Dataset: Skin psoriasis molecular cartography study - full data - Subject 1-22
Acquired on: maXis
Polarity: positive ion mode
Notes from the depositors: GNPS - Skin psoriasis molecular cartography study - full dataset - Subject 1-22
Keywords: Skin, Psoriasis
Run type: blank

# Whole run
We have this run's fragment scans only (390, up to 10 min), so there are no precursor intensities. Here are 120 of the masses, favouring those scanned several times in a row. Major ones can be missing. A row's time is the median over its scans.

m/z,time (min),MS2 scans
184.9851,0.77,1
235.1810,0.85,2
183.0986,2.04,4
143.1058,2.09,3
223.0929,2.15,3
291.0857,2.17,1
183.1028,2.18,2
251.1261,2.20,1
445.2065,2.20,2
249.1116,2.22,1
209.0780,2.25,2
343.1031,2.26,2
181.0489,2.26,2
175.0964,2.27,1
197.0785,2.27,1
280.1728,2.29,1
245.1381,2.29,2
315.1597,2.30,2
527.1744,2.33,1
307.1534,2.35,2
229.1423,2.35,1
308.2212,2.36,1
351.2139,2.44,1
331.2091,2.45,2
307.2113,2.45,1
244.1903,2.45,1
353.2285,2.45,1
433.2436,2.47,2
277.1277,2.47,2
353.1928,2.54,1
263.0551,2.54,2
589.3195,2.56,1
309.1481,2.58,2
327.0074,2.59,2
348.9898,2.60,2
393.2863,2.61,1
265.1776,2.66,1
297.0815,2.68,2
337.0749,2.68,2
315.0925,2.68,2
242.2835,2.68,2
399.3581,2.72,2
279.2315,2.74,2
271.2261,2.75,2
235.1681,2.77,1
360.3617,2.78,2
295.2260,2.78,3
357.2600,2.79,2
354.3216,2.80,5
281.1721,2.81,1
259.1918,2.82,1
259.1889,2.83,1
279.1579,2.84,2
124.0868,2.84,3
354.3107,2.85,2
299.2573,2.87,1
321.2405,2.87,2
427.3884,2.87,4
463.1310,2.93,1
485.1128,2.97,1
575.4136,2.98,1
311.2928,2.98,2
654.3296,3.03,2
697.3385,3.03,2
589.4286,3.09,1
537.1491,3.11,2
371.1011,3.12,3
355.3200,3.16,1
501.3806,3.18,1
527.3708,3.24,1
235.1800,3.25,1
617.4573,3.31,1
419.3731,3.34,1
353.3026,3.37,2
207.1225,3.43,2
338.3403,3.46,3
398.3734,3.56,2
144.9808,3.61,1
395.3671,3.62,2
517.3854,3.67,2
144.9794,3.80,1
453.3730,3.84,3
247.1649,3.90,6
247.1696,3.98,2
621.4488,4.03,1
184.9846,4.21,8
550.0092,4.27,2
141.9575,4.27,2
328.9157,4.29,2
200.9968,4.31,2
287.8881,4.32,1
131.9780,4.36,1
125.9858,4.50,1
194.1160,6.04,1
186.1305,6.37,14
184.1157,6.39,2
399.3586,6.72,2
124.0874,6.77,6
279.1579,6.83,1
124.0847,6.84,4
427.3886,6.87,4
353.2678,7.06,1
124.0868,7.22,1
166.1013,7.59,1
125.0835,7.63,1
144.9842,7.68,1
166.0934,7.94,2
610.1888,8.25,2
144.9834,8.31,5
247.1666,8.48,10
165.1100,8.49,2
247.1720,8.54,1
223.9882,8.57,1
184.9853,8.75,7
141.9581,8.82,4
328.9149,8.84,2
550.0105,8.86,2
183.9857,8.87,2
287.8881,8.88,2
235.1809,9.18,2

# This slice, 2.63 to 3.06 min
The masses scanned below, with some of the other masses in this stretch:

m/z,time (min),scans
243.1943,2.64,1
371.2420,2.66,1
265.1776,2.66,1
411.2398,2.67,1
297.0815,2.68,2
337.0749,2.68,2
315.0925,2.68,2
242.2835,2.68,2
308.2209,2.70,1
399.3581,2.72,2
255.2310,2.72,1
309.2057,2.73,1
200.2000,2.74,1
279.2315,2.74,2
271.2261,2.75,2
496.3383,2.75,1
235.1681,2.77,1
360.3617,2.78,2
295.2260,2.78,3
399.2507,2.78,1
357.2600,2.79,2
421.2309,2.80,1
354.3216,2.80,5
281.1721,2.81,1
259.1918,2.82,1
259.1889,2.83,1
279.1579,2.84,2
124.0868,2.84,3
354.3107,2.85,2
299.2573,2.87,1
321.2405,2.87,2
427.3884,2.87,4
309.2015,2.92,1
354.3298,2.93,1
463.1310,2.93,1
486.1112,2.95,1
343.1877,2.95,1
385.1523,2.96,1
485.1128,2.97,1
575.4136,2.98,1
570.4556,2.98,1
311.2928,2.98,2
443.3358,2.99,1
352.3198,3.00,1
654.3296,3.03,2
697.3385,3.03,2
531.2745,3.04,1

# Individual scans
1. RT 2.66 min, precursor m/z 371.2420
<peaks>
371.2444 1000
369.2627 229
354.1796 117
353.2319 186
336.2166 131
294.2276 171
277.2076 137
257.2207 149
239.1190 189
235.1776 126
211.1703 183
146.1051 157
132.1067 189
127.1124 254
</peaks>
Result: Mass differences fit H2O to 353.2319. By mass alone: 127.1124 C8H15O+. No confident formula. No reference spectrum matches.

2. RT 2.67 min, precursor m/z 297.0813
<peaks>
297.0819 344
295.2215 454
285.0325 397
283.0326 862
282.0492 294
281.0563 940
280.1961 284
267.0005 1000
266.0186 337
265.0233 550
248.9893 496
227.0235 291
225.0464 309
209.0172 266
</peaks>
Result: No confident formula. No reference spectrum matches.

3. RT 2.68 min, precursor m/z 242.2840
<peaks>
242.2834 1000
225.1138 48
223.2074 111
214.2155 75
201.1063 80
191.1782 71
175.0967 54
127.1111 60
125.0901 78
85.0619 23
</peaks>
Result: The ion is C16H36N+.

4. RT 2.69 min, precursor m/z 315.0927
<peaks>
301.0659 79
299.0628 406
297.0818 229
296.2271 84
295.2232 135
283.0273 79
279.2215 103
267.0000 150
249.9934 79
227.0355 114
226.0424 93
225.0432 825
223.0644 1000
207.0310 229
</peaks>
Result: Likely siloxane background ion. This scan alone may not settle the call.

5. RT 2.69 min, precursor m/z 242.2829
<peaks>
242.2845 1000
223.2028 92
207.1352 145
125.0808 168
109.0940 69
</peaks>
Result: Ion formula probably C16H36N+.

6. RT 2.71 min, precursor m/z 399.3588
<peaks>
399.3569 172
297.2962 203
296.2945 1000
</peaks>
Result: Likely pendecamaine, CCCCCCCCCCCCCCCC(=O)NCCC[N+](C)(C)CC(=O)[O-] or a close isomer (C23H46N2O3, [M+H]+). Likely class: Carboxylic acids and derivatives.

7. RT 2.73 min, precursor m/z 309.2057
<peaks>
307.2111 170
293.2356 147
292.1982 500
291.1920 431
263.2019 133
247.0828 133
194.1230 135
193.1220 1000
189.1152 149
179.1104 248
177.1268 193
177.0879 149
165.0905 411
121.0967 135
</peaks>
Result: Mass differences fit CH2O2 to 263.2019. Likely formula C18H28O4 ([M+H]+, ion C18H29O4+).

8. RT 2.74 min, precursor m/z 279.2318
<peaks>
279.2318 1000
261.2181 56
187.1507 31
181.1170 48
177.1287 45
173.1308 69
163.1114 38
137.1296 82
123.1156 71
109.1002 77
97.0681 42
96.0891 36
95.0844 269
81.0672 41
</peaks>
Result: The ion is C18H31O2+. This scan alone may not settle the call.

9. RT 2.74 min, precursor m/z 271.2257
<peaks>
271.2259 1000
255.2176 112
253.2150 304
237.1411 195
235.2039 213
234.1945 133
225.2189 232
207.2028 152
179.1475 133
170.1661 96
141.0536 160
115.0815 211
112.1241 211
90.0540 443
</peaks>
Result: Mass differences fit H2O to 253.2150, 2 H2O to 235.2039, CH2O2 to 225.2189. Ion formula probably C16H31O3+. This scan alone may not settle the call.

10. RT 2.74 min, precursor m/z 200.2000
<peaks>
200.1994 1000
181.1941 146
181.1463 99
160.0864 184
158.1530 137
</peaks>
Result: Mass differences fit C3H6 to 158.1530. Ion formula probably C12H26NO+. This scan alone may not settle the call.

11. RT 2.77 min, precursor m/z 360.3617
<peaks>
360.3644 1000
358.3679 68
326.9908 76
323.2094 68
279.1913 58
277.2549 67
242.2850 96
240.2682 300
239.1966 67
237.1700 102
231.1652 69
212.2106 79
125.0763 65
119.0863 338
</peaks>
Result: The ion is C25H46N+.

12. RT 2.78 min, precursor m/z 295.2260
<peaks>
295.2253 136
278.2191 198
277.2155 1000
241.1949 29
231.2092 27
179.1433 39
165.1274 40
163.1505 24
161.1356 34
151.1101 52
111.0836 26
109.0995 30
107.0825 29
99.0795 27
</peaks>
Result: Mass differences fit H2O to 277.2155. The ion is C18H31O3+.

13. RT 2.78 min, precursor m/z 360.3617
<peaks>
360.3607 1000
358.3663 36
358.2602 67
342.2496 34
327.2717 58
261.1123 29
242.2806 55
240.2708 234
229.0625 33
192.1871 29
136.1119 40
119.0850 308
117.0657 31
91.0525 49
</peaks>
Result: The ion is C25H46N+.

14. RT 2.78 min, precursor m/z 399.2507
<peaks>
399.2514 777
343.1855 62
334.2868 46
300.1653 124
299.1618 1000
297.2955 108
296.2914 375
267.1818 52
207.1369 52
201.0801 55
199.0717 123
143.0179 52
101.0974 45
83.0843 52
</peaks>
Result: [M+H]+ of C18H39O7P; best candidate, uncertain: Tri(butoxyethyl)phosphate, CCCCOCCOP(=O)(OCCOCCCC)OCCOCCCC. Likely class: Organic phosphoric acids and derivatives.
Ranked candidates for C18H39O7P [M+H]+:
- Tri(butoxyethyl)phosphate, CCCCOCCOP(=O)(OCCOCCCC)OCCOCCCC 71%
- tris[1-(2-methylpropoxy)ethyl] phosphate, CC(C)COC(C)OP(=O)(OC(C)OCC(C)C)OC(C)OCC(C)C 6%
- something else 23%

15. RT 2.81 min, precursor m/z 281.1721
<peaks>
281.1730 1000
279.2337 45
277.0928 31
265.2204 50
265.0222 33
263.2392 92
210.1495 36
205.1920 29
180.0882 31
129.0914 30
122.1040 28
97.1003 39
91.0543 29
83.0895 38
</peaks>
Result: The ion is C14H26NaO4+. This ion alone may not settle the call.

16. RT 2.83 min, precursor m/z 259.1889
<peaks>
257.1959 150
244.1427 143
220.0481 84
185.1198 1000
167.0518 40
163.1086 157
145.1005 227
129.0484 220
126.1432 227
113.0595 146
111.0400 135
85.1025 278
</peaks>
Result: The ion is C14H27O4+. This scan alone may not settle the call. Much of the strong signal is not assigned to this ion.

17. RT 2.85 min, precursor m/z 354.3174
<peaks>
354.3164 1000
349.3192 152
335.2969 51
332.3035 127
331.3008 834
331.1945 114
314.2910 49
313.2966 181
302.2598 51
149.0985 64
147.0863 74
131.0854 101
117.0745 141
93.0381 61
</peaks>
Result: By mass alone: 131.0854 C10H11+. No confident formula. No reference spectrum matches.

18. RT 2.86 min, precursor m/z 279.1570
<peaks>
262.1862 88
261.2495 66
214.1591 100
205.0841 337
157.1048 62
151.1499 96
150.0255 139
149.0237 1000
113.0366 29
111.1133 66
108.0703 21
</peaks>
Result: Likely formula C16H22O4 ([M+H]+, ion C16H23O4+). Likely class: Benzene and substituted derivatives. This scan alone may not settle the call.

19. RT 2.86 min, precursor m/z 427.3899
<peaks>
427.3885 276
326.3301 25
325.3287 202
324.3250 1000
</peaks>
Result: [M+H]+ of C25H50N2O3; a weak lead is carboxymethyl-dimethyl-[3-(octadecanoylamino)propyl]azanium, CCCCCCCCCCCCCCCCCC(=O)NCCC[N+](C)(C)CC(=O)[O-] or something close to it.
Ranked candidates for C25H50N2O3 [M+H]+:
- carboxymethyl-dimethyl-[3-(octadecanoylamino)propyl]azanium, CCCCCCCCCCCCCCCCCC(=O)NCCC[N+](C)(C)CC(=O)[O-] 40%
- CC(C)CCCCCCCCCCCCCCC(=O)NCCC[N+](C)(C)CC(=O)[O-] 6%
- something else 54%

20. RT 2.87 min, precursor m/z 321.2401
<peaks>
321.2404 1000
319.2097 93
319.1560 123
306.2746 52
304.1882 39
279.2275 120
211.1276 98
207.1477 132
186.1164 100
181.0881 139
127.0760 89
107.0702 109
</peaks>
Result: Ion formula probably C18H34NaO3+. This ion alone may not settle the call.

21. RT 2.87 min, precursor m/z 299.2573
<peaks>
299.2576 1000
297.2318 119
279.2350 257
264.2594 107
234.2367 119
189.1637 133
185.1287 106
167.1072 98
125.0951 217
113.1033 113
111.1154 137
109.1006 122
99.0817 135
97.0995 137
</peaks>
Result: Likely formula C18H34O3 ([M+H]+, ion C18H35O3+).

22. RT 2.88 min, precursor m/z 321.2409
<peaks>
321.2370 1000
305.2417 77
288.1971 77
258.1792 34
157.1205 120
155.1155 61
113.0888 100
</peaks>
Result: Appears at about the same time as scan 21, and together they fit one molecule, C18H34O3, as [M+H]+ there and [M+Na]+ here. That would make the ion C18H34NaO3+.

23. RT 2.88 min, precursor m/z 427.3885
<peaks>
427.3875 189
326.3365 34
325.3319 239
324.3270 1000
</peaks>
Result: [M+H]+ of C25H50N2O3; a weak lead is carboxymethyl-dimethyl-[3-(octadecanoylamino)propyl]azanium, CCCCCCCCCCCCCCCCCC(=O)NCCC[N+](C)(C)CC(=O)[O-] or something close to it.
Ranked candidates for C25H50N2O3 [M+H]+:
- carboxymethyl-dimethyl-[3-(octadecanoylamino)propyl]azanium, CCCCCCCCCCCCCCCCCC(=O)NCCC[N+](C)(C)CC(=O)[O-] 40%
- CC(C)CCCCCCCCCCCCCCC(=O)NCCC[N+](C)(C)CC(=O)[O-] 6%
- something else 54%

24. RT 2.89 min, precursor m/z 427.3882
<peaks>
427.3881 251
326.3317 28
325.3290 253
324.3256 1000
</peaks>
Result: [M+H]+ of C25H50N2O3; a weak lead is carboxymethyl-dimethyl-[3-(octadecanoylamino)propyl]azanium, CCCCCCCCCCCCCCCCCC(=O)NCCC[N+](C)(C)CC(=O)[O-] or something close to it. This scan alone may not settle the call.

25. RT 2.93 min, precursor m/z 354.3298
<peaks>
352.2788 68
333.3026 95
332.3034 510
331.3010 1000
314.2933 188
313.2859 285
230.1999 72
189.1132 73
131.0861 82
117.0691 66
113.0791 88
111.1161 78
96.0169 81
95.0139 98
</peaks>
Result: By mass alone: 131.0861 C10H11+, 111.1161 C8H15+, 95.0139 C5H3O2+. No confident formula. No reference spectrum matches.

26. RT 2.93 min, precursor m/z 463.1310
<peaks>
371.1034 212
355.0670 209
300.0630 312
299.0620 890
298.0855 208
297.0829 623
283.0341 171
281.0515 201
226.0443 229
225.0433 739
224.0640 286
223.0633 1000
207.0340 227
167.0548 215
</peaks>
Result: No confident formula. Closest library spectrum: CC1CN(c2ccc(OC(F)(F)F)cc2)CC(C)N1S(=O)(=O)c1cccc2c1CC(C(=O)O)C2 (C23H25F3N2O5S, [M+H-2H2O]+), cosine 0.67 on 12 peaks; too weak to name it.

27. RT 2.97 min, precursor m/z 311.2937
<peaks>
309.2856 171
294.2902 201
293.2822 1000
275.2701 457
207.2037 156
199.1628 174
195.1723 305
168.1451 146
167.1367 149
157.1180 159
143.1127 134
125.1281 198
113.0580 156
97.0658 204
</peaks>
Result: Mass differences fit H2O to 293.2822. Likely formula C20H38O2 ([M+H]+, ion C20H39O2+).

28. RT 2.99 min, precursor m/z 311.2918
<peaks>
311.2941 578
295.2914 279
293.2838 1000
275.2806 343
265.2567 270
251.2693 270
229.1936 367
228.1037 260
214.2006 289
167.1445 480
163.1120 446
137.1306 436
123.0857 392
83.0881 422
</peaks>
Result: Mass differences fit C2H4O2 to 251.2693. The ion is C20H39O2+. This scan alone may not settle the call. Much of the strong signal is not assigned to this ion.

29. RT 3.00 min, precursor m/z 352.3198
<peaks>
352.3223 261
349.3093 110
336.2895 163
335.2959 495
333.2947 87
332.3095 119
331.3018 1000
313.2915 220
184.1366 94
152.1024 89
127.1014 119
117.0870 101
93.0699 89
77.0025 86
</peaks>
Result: Ion formula probably C22H42NO2+. This scan alone may not settle the call. Much of the strong signal is not assigned to this ion.

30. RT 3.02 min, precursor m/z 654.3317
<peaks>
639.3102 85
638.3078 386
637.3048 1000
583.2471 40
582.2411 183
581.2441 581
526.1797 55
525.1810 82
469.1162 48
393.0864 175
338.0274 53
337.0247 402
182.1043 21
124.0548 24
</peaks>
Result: Mass differences fit NH3 to 637.3048. Ion formula probably C33H54NO8P2+. The call may need more than this one scan.
Ranked candidates for C33H50O8P2 [M+NH4]+:
- CC(C)(C)c1ccc(OP2(=O)OCC3(CO2)COP(=O)(Oc2ccc(C(C)(C)C)cc2C(C)(C)C)OC3)c(C(C)(C)C)c1 30%
- something else 70%

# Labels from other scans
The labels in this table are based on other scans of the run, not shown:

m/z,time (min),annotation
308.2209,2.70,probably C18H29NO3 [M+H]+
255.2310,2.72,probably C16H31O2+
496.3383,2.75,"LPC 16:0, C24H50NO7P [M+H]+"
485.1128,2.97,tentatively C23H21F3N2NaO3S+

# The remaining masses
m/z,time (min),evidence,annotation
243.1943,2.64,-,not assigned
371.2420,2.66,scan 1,not assigned
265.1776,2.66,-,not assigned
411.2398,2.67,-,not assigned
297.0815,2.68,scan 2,not assigned
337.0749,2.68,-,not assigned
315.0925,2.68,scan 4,probably a siloxane background ion
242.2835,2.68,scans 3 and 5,probably C16H36N+
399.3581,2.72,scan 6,"likely pendecamaine or an isomer, C23H46N2O3 [M+H]+, usually a lab contaminant"
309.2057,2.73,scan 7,probably C18H28O4 [M+H]+
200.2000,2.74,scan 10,tentatively C12H26NO+
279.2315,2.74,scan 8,probably C18H31O2+
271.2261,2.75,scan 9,tentatively C16H31O3+
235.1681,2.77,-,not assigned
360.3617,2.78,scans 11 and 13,probably C25H46N+
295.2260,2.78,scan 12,C18H31O3+
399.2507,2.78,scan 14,"tentatively Tri(butoxyethyl)phosphate, C18H39O7P [M+H]+, usually a lab contaminant"
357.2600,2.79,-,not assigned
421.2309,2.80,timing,"probably [M+Na]+ of the molecule that gives 399.2507 (tentatively Tri(butoxyethyl)phosphate), usually a lab contaminant"
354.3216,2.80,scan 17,not assigned
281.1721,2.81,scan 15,probably C14H26NaO4+
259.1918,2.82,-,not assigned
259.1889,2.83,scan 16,probably C14H27O4+ (the spectrum may be mixed)
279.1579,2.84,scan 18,probably C16H22O4 [M+H]+
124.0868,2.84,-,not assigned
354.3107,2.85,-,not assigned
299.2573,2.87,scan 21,probably C18H34O3 [M+H]+
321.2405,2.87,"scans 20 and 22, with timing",probably [M+Na]+ of the molecule that gives 299.2573 (C18H34O3)
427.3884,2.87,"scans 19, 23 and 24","tentatively carboxymethyl-dimethyl-[3-(octadecanoylamino)propyl]azanium or an isomer, C25H50N2O3 [M+H]+, usually a lab contaminant"
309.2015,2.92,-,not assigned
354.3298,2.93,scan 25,not assigned
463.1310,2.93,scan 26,not assigned
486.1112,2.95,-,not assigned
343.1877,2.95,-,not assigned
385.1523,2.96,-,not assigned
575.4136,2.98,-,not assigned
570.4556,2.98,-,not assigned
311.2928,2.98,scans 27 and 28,probably C20H38O2 [M+H]+
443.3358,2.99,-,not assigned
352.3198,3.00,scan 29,tentatively C22H42NO2+ (the spectrum may be mixed)
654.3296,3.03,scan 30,tentatively C33H54NO8P2+
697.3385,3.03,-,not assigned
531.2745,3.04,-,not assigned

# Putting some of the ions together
- At 2.78 min, 2 masses probably come from one molecule, tentatively Tri(butoxyethyl)phosphate (C18H39O7P), usually a lab contaminant: 399.2507 [M+H]+ and 421.2309 [M+Na]+.
- At 2.87 min, 2 masses probably come from one molecule, C18H34O3: 299.2573 [M+H]+ and 321.2405 [M+Na]+.